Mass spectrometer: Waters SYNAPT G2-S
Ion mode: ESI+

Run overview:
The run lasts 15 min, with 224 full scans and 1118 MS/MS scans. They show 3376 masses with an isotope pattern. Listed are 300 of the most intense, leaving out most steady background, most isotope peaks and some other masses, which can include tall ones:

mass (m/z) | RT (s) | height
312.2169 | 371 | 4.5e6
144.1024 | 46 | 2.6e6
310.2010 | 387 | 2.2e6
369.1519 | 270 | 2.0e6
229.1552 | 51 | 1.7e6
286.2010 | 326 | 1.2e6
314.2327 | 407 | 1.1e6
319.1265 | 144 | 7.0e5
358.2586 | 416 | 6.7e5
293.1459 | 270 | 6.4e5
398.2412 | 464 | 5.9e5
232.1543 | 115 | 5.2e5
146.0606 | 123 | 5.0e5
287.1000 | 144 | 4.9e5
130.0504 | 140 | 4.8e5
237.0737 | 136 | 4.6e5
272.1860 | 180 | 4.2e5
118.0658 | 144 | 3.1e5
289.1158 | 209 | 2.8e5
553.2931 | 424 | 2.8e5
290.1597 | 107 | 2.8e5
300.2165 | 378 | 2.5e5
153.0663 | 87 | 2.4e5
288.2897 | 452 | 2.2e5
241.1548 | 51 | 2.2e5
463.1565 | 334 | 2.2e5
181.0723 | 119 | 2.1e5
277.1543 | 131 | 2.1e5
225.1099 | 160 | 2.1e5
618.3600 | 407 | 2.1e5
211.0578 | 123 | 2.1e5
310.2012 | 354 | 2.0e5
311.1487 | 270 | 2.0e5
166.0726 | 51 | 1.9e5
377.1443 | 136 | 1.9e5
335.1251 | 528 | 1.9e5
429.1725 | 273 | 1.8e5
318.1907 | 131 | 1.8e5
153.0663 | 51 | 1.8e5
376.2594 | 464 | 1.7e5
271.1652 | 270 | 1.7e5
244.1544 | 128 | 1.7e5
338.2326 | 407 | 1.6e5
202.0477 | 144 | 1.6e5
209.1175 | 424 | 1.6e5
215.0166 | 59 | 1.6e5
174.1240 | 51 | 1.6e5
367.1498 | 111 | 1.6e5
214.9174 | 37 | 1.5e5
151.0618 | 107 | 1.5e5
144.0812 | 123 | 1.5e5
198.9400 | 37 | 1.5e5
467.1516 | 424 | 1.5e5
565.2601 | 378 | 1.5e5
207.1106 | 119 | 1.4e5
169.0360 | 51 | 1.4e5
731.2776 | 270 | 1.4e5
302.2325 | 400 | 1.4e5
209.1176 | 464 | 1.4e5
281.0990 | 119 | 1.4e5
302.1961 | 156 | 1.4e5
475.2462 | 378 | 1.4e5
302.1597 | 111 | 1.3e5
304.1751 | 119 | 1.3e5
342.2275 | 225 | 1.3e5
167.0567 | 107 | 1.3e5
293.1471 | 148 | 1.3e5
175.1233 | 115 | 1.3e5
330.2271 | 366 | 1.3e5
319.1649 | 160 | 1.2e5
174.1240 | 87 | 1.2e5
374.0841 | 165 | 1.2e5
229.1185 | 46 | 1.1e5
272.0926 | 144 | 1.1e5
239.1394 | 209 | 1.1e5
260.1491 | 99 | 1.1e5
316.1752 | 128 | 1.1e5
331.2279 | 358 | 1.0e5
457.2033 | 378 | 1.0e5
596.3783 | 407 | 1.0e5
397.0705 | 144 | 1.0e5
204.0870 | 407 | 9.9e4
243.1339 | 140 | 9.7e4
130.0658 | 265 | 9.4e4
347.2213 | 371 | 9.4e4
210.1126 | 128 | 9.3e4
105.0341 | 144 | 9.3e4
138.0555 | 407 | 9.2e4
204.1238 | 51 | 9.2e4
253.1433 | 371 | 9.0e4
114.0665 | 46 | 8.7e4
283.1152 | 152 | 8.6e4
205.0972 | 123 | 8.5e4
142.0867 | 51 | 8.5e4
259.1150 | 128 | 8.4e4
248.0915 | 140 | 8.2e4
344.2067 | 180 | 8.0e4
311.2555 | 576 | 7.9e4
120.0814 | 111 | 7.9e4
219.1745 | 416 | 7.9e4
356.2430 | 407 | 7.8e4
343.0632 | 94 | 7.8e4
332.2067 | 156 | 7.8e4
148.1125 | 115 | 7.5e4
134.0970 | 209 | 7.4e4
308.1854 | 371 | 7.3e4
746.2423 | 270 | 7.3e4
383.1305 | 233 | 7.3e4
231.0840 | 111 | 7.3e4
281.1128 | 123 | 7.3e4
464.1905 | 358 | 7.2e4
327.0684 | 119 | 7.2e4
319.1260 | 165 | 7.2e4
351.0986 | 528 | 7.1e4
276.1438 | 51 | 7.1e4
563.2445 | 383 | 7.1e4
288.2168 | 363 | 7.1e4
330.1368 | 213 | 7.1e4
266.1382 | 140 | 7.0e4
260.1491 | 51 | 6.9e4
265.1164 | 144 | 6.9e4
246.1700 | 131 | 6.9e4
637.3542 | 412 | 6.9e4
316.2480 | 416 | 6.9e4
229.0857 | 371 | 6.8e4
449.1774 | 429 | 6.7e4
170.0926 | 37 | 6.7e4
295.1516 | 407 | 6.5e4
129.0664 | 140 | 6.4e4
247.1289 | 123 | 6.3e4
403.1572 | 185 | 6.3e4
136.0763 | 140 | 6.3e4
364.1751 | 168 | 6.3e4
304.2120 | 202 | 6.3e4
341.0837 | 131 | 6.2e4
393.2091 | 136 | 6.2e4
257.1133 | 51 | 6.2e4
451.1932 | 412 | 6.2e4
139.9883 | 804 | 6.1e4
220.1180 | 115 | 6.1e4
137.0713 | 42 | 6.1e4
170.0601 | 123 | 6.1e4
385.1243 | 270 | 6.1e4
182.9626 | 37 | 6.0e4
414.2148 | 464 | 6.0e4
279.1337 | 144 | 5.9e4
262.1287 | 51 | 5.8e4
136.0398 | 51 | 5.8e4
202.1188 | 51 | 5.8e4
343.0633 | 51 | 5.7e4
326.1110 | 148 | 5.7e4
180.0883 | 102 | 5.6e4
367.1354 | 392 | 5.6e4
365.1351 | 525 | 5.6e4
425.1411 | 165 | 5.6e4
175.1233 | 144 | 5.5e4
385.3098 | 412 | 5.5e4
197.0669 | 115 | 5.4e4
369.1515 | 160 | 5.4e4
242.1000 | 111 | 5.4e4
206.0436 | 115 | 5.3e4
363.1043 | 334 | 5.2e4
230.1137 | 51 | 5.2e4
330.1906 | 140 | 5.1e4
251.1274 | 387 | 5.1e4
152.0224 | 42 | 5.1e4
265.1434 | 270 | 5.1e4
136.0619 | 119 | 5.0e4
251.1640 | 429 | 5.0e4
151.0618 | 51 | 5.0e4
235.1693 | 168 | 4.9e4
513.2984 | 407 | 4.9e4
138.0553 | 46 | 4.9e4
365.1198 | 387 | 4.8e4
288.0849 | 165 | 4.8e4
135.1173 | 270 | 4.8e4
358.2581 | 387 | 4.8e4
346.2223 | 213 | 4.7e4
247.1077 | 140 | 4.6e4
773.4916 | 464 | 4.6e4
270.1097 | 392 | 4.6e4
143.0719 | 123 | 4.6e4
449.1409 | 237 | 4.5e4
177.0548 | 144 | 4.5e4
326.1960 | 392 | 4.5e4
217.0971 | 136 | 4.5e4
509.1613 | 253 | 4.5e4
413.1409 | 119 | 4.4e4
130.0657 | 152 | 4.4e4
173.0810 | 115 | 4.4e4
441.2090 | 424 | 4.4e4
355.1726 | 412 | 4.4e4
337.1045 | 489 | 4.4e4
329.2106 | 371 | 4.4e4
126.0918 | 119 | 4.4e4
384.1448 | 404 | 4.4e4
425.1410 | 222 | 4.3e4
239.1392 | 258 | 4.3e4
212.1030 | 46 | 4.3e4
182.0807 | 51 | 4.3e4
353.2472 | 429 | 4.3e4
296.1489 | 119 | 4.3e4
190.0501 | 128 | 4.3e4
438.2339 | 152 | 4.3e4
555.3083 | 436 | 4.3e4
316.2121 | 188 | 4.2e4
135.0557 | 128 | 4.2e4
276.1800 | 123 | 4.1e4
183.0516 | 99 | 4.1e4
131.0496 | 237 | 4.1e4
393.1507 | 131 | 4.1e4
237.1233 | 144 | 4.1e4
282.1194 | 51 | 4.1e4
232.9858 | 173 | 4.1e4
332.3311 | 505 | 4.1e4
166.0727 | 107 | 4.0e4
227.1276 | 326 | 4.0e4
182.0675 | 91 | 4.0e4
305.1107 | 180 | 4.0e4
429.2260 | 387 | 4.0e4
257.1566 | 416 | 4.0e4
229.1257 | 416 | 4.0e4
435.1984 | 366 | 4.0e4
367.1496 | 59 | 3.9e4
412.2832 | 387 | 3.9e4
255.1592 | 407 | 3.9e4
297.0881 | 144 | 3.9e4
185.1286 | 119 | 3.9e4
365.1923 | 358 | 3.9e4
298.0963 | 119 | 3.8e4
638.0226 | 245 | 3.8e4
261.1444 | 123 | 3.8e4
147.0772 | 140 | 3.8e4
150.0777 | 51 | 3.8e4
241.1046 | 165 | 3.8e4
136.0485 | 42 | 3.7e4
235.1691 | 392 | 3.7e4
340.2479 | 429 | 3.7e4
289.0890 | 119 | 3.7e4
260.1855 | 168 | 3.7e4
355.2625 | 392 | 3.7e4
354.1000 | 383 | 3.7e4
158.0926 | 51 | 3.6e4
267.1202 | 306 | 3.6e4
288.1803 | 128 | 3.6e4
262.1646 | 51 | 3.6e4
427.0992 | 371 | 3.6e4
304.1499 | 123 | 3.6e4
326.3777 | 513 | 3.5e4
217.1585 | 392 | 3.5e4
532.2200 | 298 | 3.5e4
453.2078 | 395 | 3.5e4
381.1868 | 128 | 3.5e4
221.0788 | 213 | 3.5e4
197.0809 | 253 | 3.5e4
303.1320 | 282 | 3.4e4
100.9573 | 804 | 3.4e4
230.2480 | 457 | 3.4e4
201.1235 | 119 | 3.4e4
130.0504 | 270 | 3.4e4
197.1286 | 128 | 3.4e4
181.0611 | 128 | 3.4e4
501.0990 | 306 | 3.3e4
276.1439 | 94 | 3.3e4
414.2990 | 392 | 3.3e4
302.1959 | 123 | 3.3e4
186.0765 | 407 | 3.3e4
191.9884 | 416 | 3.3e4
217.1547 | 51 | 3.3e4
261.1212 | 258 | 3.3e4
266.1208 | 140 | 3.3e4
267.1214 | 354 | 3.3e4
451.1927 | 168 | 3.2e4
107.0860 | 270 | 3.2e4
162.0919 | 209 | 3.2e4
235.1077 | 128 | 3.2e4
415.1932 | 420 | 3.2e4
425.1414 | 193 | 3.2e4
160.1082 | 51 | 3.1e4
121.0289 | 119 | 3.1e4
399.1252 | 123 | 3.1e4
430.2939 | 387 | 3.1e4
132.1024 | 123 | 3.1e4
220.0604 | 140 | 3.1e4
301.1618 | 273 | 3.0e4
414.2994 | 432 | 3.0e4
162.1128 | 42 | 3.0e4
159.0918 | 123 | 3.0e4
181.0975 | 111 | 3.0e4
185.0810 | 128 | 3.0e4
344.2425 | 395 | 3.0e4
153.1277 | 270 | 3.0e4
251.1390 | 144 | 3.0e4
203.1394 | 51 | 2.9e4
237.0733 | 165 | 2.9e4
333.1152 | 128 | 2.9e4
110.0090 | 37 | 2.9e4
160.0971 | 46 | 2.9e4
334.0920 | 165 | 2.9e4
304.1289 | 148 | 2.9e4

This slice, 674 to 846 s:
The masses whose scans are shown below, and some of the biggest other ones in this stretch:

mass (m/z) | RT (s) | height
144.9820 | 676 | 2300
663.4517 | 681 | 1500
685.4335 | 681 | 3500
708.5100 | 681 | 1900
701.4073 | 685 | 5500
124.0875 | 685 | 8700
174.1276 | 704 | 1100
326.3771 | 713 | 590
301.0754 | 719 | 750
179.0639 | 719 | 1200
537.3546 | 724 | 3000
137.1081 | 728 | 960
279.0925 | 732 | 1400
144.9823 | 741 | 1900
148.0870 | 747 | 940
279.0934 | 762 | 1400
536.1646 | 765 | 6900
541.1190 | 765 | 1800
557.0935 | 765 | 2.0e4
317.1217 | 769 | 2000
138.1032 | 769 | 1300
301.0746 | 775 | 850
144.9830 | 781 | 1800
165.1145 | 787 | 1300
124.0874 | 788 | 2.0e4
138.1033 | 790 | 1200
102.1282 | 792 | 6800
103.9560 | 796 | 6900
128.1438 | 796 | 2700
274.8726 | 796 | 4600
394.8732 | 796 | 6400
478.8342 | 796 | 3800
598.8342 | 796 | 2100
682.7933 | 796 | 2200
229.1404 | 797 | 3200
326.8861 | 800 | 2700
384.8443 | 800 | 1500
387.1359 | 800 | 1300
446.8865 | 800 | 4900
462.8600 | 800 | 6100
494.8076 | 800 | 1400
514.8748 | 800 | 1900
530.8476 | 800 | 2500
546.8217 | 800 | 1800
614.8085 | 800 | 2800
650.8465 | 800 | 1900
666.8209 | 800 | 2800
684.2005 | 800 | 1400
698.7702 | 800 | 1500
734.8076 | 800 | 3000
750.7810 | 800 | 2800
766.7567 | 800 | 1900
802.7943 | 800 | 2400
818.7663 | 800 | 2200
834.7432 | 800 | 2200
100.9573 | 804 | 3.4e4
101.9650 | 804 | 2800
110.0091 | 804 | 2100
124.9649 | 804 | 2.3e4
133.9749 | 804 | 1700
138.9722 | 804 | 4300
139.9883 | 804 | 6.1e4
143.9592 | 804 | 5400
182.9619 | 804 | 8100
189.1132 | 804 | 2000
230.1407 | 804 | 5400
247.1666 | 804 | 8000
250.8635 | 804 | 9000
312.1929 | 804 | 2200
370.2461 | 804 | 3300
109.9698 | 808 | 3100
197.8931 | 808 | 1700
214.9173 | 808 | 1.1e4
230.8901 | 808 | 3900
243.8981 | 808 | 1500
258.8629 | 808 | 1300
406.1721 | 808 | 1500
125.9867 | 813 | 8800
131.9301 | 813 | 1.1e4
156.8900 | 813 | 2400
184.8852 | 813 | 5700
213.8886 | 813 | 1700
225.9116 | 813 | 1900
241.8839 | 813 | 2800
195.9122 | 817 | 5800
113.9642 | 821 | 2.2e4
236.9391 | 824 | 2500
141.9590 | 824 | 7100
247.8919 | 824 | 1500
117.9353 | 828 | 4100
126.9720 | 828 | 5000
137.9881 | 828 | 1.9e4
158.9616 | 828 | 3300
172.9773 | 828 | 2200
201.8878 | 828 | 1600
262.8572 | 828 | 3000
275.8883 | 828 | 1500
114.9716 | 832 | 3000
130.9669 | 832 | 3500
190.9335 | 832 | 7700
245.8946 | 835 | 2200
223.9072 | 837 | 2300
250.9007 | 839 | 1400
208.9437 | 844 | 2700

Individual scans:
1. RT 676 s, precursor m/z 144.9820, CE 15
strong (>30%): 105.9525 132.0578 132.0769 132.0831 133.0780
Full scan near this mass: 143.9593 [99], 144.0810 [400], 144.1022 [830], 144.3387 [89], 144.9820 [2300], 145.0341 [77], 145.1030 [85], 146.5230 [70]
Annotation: Ion formula probably C5H2N2NaS+. This scan alone may not settle the call. Some main peaks are unassigned, so the spectrum may be mixed.

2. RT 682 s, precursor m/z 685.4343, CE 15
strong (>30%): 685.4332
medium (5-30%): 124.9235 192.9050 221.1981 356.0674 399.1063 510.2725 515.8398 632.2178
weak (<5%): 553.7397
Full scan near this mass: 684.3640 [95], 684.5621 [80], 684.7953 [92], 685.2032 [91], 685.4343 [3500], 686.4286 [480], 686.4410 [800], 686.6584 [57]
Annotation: Ion formula C42H63NaO4P+; adduct and structure open. This ion alone may not settle the call.

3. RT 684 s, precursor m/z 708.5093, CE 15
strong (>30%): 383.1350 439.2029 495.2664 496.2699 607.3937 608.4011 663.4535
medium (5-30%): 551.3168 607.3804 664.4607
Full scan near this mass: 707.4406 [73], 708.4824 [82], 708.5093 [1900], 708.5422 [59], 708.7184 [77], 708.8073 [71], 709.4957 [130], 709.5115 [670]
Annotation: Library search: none. Tentative formulas, best first: C37H76NO7P2+, score 0.36. Mass differences fit C2H7N to 663.4535.

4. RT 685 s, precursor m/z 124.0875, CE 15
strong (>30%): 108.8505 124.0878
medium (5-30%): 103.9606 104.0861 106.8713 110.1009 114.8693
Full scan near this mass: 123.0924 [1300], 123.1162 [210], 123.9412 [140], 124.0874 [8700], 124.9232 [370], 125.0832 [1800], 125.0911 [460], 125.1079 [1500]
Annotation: Ion formula probably C6H10N3+. This scan alone may not settle the call. Some main peaks are unassigned, so the spectrum may be mixed.

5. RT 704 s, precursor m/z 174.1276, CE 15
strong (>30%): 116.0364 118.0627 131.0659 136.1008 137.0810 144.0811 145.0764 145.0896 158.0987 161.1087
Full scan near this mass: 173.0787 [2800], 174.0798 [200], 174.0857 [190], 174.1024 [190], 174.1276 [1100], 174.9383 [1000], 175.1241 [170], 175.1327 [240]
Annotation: Ion formula probably C12H16N+. Some main peaks are unassigned, so the spectrum may be mixed. The spectrum may be mixed.

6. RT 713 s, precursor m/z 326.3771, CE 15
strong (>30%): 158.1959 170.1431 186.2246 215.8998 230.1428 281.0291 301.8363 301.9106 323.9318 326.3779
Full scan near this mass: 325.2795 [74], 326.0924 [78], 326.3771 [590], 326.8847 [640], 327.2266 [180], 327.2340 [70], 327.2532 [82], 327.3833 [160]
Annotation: Ion formula probably C22H48N+. This scan alone may not settle the call. Some main peaks are unassigned, so the spectrum may be mixed. The spectrum may be mixed.

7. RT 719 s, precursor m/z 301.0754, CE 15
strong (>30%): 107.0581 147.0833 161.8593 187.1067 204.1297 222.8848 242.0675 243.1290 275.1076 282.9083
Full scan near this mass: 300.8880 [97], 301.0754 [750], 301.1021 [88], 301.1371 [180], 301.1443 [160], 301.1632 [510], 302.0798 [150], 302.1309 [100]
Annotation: Ion formula C18H15NaOP+; adduct and structure open. This ion alone may not settle the call. Some main peaks are unassigned, so the spectrum may be mixed. The spectrum may be mixed.

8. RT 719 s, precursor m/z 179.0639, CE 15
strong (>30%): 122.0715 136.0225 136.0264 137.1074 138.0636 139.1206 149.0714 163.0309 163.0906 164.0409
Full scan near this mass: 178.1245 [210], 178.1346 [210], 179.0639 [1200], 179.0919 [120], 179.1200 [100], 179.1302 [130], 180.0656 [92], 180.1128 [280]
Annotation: Ion formula C9H11N2S+; adduct and structure open. This scan alone may not settle the call. The spectrum may be mixed.

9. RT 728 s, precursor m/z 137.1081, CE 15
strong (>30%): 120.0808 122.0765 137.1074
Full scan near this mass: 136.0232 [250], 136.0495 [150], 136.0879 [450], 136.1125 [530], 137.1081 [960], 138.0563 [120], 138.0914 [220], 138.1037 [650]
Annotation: Likely formula C8H12N2 ([M+H]+, ion C8H13N2+). This scan alone may not settle the call. The spectrum may be mixed.
Possible structures for C8H12N2 [M+H]+ (probability):
0.12 3,7-dimethyl-2H-azepin-5-amine, CC1=CC(N)=CC(C)=NC1
0.05 1-N-methylcyclohepta-1,3,6-triene-1,3-diamine, CNC1=CC(N)=CCC=C1
0.04 3,6-dimethyl-2-methylidenepyridin-1-amine, C=C1C(C)=CC=C(C)N1N
0.79 none of these

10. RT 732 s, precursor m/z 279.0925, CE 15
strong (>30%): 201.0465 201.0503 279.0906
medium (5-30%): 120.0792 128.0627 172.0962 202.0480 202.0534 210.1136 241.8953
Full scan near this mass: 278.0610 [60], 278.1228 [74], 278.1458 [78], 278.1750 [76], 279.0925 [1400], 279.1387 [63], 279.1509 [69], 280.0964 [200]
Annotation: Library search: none. No formula scored well. Mass differences fit C6H6 to 201.0465.

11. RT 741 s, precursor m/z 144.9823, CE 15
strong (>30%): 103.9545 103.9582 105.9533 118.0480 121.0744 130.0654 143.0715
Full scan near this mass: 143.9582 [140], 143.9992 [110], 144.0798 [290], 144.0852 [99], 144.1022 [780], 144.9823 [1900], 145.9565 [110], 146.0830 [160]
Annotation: Ion formula probably C5H2N2NaS+. This scan alone may not settle the call. Some main peaks are unassigned, so the spectrum may be mixed.

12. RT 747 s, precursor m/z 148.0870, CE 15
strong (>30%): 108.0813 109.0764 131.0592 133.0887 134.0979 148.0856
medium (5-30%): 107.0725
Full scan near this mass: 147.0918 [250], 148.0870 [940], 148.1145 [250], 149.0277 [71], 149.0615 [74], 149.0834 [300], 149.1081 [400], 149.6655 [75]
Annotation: Ion formula probably C8H10N3+. This scan alone may not settle the call. The spectrum may be mixed.

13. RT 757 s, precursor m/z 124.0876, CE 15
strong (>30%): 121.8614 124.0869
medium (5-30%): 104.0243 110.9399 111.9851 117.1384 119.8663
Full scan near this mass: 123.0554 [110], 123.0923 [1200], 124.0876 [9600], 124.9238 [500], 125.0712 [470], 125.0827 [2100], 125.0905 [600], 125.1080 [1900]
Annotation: Ion formula C6H10N3+; adduct and structure open. This scan alone may not settle the call. Some main peaks are unassigned, so the spectrum may be mixed.

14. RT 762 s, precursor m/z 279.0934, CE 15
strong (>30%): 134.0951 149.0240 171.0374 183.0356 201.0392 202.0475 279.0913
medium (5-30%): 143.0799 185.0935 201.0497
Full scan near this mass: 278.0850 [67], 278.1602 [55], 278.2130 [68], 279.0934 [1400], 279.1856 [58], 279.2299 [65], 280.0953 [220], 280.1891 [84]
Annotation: Ion formula C18H16OP+; adduct and structure open. This scan alone may not settle the call. Some main peaks are unassigned, so the spectrum may be mixed.

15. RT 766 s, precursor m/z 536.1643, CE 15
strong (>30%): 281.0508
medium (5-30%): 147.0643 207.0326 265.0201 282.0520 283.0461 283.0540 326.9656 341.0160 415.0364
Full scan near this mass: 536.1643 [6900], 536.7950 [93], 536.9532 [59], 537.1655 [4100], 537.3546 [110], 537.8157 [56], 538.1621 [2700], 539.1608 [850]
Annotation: Reads as siloxane background ion.

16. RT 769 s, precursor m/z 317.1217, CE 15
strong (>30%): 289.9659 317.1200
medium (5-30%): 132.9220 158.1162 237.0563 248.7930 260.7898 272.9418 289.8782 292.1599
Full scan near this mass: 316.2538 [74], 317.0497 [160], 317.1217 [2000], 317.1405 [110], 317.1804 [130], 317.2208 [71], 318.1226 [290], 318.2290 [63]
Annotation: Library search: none. No formula scored well.

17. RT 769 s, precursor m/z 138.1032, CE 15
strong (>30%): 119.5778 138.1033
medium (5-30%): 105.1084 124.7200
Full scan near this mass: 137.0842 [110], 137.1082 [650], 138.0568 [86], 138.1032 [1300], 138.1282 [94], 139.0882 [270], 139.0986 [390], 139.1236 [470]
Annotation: Ion formula probably C7H12N3+. This scan alone may not settle the call. The spectrum may be mixed.

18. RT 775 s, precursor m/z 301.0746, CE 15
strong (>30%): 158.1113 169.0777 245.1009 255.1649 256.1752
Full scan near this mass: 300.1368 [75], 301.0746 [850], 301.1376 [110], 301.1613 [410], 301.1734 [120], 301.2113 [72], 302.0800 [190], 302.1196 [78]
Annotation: Ion formula C18H15NaOP+; adduct and structure open. This ion alone may not settle the call. Some main peaks are unassigned, so the spectrum may be mixed. The spectrum may be mixed.

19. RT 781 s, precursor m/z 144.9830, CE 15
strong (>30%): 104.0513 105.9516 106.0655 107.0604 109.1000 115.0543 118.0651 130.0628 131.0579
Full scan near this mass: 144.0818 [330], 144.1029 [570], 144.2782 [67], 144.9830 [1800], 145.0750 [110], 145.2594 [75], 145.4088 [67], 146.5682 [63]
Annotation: Ion formula probably C5H2N2NaS+. This scan alone may not settle the call. Some main peaks are unassigned, so the spectrum may be mixed.

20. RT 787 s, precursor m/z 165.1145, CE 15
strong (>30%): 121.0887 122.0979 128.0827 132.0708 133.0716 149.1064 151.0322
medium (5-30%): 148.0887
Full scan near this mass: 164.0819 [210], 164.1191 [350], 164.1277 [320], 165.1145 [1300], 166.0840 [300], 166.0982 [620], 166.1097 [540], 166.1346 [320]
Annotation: Ion formula probably C8H13N4+. This scan alone may not settle the call. Some main peaks are unassigned, so the spectrum may be mixed. The spectrum may be mixed.

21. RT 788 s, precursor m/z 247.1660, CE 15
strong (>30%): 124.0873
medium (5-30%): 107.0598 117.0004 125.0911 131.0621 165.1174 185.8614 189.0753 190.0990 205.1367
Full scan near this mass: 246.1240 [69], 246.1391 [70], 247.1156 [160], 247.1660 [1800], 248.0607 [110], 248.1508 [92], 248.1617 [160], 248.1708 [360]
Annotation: Ion formula probably C11H23N2O4+.

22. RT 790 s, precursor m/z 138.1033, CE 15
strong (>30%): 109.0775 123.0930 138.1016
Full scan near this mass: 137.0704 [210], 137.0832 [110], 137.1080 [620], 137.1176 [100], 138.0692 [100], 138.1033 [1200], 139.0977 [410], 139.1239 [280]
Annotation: Likely formula C7H11N3 ([M+H]+, ion C7H12N3+). This scan alone may not settle the call. The spectrum may be mixed.
Possible structures for C7H11N3 [M+H]+ (probability):
0.08 (2-imino-4-methyl-1-pyridinyl)methanamine, Cc1ccn(CN)c(=N)c1
0.05 2,3,4,4a,5,8-hexahydropyrido[3,4-d]pyrimidine, C1=NCC2=NCNCC2C1
0.05 2,3,3a,4-tetrahydroindazol-1-amine, NN1NCC2CC=CC=C21
0.82 none of these

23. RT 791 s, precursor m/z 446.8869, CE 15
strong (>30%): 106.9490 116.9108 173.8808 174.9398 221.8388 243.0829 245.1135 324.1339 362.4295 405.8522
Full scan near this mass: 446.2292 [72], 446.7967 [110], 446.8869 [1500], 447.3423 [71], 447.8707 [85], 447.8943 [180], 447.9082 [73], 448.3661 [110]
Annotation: Reads as inorganic or metal-containing ion. This scan alone may not settle the call.

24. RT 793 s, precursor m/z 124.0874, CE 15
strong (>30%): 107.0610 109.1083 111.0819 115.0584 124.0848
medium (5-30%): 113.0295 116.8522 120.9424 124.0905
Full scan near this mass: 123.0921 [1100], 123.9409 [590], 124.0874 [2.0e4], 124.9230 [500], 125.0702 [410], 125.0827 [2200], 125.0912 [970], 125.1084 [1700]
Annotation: Ion formula probably C6H10N3+. This scan alone may not settle the call.

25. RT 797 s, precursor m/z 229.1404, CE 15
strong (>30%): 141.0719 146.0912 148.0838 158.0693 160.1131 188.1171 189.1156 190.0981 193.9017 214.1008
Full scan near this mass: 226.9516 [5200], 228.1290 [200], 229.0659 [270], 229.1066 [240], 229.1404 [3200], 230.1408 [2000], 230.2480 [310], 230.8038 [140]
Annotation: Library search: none. No formula scored well. Small ions: 146.0912 C5H12N3O2+.

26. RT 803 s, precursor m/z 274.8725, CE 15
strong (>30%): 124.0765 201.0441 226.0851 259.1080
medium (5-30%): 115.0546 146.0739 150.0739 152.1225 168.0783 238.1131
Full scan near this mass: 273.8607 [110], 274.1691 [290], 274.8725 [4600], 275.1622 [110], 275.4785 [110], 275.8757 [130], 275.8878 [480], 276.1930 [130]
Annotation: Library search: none. No formula scored well.

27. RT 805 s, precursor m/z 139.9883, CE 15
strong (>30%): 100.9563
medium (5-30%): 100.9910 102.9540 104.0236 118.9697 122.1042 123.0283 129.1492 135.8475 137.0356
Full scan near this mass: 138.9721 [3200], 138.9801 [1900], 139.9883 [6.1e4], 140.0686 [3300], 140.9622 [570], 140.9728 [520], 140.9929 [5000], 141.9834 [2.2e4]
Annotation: Reads as inorganic or metal-containing ion. This scan alone may not settle the call.

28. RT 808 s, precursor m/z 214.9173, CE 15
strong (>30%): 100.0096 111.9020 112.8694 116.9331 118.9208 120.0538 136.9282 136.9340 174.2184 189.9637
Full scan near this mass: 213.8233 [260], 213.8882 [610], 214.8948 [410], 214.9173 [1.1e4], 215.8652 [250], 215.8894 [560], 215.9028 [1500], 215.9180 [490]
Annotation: Reads as inorganic or metal-containing ion. This scan alone may not settle the call.

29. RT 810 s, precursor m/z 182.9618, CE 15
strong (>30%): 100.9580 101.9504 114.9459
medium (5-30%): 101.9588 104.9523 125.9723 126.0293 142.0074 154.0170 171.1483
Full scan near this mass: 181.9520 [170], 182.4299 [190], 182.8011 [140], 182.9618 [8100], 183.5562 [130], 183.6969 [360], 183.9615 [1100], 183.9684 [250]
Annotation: Reads as inorganic or metal-containing ion. This scan alone may not settle the call.

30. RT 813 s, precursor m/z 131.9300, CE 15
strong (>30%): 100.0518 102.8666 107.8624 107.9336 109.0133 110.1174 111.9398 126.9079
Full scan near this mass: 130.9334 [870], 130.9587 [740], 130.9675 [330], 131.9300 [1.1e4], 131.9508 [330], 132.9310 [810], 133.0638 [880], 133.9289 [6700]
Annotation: Reads as inorganic or metal-containing ion. This scan alone may not settle the call.

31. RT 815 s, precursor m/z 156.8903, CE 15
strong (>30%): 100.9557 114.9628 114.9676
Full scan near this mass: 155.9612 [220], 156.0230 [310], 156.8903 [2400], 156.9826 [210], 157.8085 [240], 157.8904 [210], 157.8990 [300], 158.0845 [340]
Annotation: Reads as inorganic or metal-containing ion. This scan alone may not settle the call.

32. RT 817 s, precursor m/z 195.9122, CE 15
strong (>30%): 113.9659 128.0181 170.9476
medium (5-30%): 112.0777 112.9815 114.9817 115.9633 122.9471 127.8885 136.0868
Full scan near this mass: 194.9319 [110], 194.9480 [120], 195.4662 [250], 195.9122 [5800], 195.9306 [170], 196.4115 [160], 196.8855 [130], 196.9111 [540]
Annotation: Reads as inorganic or metal-containing ion. This scan alone may not settle the call.

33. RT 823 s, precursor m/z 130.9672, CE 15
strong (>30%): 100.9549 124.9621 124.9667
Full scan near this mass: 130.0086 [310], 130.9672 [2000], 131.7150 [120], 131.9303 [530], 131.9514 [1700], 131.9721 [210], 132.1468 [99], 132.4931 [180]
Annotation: Reads as inorganic or metal-containing ion. This scan alone may not settle the call.

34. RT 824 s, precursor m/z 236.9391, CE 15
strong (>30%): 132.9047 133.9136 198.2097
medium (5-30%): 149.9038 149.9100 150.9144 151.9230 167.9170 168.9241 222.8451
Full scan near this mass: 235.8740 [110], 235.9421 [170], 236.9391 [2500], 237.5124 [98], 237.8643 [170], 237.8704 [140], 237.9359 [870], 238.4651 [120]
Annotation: Reads as inorganic or metal-containing ion. This scan alone may not settle the call.

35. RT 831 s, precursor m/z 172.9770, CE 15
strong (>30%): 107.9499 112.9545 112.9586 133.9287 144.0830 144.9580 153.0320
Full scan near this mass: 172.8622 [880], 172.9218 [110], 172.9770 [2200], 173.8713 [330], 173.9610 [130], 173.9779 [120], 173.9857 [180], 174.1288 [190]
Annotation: Reads as inorganic or metal-containing ion. This scan alone may not settle the call. The spectrum may be mixed.

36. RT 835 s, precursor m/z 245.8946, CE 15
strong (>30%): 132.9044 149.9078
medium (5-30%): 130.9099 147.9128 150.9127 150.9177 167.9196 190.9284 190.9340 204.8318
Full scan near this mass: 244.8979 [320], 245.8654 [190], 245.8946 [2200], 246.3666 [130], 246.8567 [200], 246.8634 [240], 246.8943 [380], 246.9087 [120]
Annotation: Reads as inorganic or metal-containing ion.

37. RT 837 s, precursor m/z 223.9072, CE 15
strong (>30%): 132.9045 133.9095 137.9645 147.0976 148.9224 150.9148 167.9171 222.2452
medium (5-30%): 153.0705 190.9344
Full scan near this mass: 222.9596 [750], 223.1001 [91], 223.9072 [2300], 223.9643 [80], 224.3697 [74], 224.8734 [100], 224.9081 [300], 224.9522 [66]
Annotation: Reads as inorganic or metal-containing ion. This scan alone may not settle the call.

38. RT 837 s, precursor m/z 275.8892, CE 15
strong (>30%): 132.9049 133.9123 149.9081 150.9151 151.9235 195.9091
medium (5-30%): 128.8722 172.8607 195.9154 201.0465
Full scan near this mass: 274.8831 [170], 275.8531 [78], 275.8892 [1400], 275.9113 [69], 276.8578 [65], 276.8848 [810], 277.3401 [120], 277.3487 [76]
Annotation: Reads as inorganic or metal-containing ion. This scan alone may not settle the call.

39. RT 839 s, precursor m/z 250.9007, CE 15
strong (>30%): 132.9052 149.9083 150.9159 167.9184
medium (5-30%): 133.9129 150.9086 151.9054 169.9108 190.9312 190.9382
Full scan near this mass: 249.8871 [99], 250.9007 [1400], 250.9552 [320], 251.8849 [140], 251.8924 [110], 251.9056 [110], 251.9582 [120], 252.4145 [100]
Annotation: Reads as inorganic or metal-containing ion. The spectrum may be mixed.

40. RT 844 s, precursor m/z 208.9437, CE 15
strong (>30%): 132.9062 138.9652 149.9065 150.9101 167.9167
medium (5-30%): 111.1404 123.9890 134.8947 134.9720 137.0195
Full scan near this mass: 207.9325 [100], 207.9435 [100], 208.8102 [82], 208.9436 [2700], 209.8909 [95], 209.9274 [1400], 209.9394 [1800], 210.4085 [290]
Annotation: Reads as inorganic or metal-containing ion. This scan alone may not settle the call.

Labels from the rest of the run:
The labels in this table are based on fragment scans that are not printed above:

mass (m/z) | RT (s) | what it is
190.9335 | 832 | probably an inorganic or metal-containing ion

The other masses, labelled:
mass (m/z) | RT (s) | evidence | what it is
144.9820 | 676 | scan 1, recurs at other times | tentatively C5H2N2NaS+ (the spectrum may be mixed) (perhaps background, or a peak's tail)
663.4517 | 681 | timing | probably [M+H]+ of the molecule that gives 685.4335 (C42H63O4P)
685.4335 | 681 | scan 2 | probably C42H63NaO4P+, which with 663.4517 and 701.4073 fits [M+Na]+ of C42H63O4P
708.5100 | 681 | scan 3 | no label
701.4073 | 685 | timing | probably [M+K]+ of the molecule that gives 685.4335 (C42H63O4P)
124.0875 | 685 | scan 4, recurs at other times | tentatively C6H10N3+ (the spectrum may be mixed) (perhaps background, or a peak's tail)
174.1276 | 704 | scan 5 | tentatively C12H16N+ (the spectrum may be mixed)
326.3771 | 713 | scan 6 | tentatively C22H48N+ (the spectrum may be mixed)
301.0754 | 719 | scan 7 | probably C18H15NaOP+ (the spectrum may be mixed)
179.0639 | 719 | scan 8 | probably C9H11N2S+ (the spectrum may be mixed)
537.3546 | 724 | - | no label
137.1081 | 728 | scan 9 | probably C8H12N2 [M+H]+ (the spectrum may be mixed)
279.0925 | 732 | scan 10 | no label
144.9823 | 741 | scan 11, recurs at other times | tentatively C5H2N2NaS+ (the spectrum may be mixed) (perhaps background, or a peak's tail)
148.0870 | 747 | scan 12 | tentatively C8H10N3+ (the spectrum may be mixed)
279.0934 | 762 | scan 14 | probably C18H16OP+ (the spectrum may be mixed)
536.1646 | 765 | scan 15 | probably a siloxane background ion
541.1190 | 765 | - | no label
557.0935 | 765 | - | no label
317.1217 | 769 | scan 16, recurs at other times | no label (perhaps background, or a peak's tail)
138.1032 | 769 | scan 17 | tentatively C7H12N3+ (the spectrum may be mixed)
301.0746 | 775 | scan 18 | probably C18H15NaOP+ (the spectrum may be mixed)
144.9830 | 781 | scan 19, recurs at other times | tentatively C5H2N2NaS+ (the spectrum may be mixed) (perhaps background, or a peak's tail)
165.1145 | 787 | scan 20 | tentatively C8H13N4+ (the spectrum may be mixed)
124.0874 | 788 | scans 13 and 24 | probably C6H10N3+ (the spectrum may be mixed)
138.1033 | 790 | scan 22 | probably C7H11N3 [M+H]+ (the spectrum may be mixed)
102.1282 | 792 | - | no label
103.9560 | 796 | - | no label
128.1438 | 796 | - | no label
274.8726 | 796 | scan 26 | no label
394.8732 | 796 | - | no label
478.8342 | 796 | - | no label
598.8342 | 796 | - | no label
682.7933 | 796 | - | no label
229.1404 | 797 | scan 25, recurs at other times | no label (perhaps background, or a peak's tail)
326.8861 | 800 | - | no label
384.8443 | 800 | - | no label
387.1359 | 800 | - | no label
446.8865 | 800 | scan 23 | probably an inorganic or metal-containing ion
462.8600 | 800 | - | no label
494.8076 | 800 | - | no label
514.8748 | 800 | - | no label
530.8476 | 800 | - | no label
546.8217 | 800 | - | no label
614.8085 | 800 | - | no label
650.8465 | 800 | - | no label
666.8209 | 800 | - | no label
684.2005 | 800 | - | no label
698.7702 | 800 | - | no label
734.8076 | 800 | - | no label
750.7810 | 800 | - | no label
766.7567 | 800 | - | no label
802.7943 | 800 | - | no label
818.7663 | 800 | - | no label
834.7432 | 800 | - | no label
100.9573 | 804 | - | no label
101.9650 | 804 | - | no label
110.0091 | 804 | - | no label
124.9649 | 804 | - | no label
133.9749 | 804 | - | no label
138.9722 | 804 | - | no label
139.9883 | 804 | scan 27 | probably an inorganic or metal-containing ion
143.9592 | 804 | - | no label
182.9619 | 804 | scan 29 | probably an inorganic or metal-containing ion
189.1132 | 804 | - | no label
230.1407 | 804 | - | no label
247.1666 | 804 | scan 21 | tentatively C11H23N2O4+
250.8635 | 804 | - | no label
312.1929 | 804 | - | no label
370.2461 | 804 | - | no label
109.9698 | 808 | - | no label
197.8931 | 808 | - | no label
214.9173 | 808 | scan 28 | probably an inorganic or metal-containing ion
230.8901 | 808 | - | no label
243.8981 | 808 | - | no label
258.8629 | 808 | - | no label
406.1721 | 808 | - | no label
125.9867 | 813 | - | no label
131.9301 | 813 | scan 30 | probably an inorganic or metal-containing ion
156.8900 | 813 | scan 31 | probably an inorganic or metal-containing ion
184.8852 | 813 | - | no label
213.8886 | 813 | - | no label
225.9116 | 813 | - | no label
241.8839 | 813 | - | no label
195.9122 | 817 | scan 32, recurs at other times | probably an inorganic or metal-containing ion (perhaps background, or a peak's tail)
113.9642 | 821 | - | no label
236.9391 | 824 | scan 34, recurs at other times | probably an inorganic or metal-containing ion (perhaps background, or a peak's tail)
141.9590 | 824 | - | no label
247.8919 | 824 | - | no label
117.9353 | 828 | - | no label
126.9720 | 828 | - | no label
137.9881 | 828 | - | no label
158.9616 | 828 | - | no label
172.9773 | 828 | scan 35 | probably an inorganic or metal-containing ion
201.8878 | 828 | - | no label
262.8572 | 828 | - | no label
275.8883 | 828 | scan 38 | probably an inorganic or metal-containing ion
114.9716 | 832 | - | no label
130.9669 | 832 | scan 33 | probably an inorganic or metal-containing ion
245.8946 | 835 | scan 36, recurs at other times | probably an inorganic or metal-containing ion (perhaps background, or a peak's tail)
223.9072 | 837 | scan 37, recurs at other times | probably an inorganic or metal-containing ion (perhaps background, or a peak's tail)
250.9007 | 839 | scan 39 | probably an inorganic or metal-containing ion
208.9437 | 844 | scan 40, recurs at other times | probably an inorganic or metal-containing ion (perhaps background, or a peak's tail)

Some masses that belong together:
- At 681 s, 3 masses probably come from one molecule, C42H63O4P: 685.4335 [M+Na]+, 663.4517 [M+H]+ and 701.4073 [M+K]+.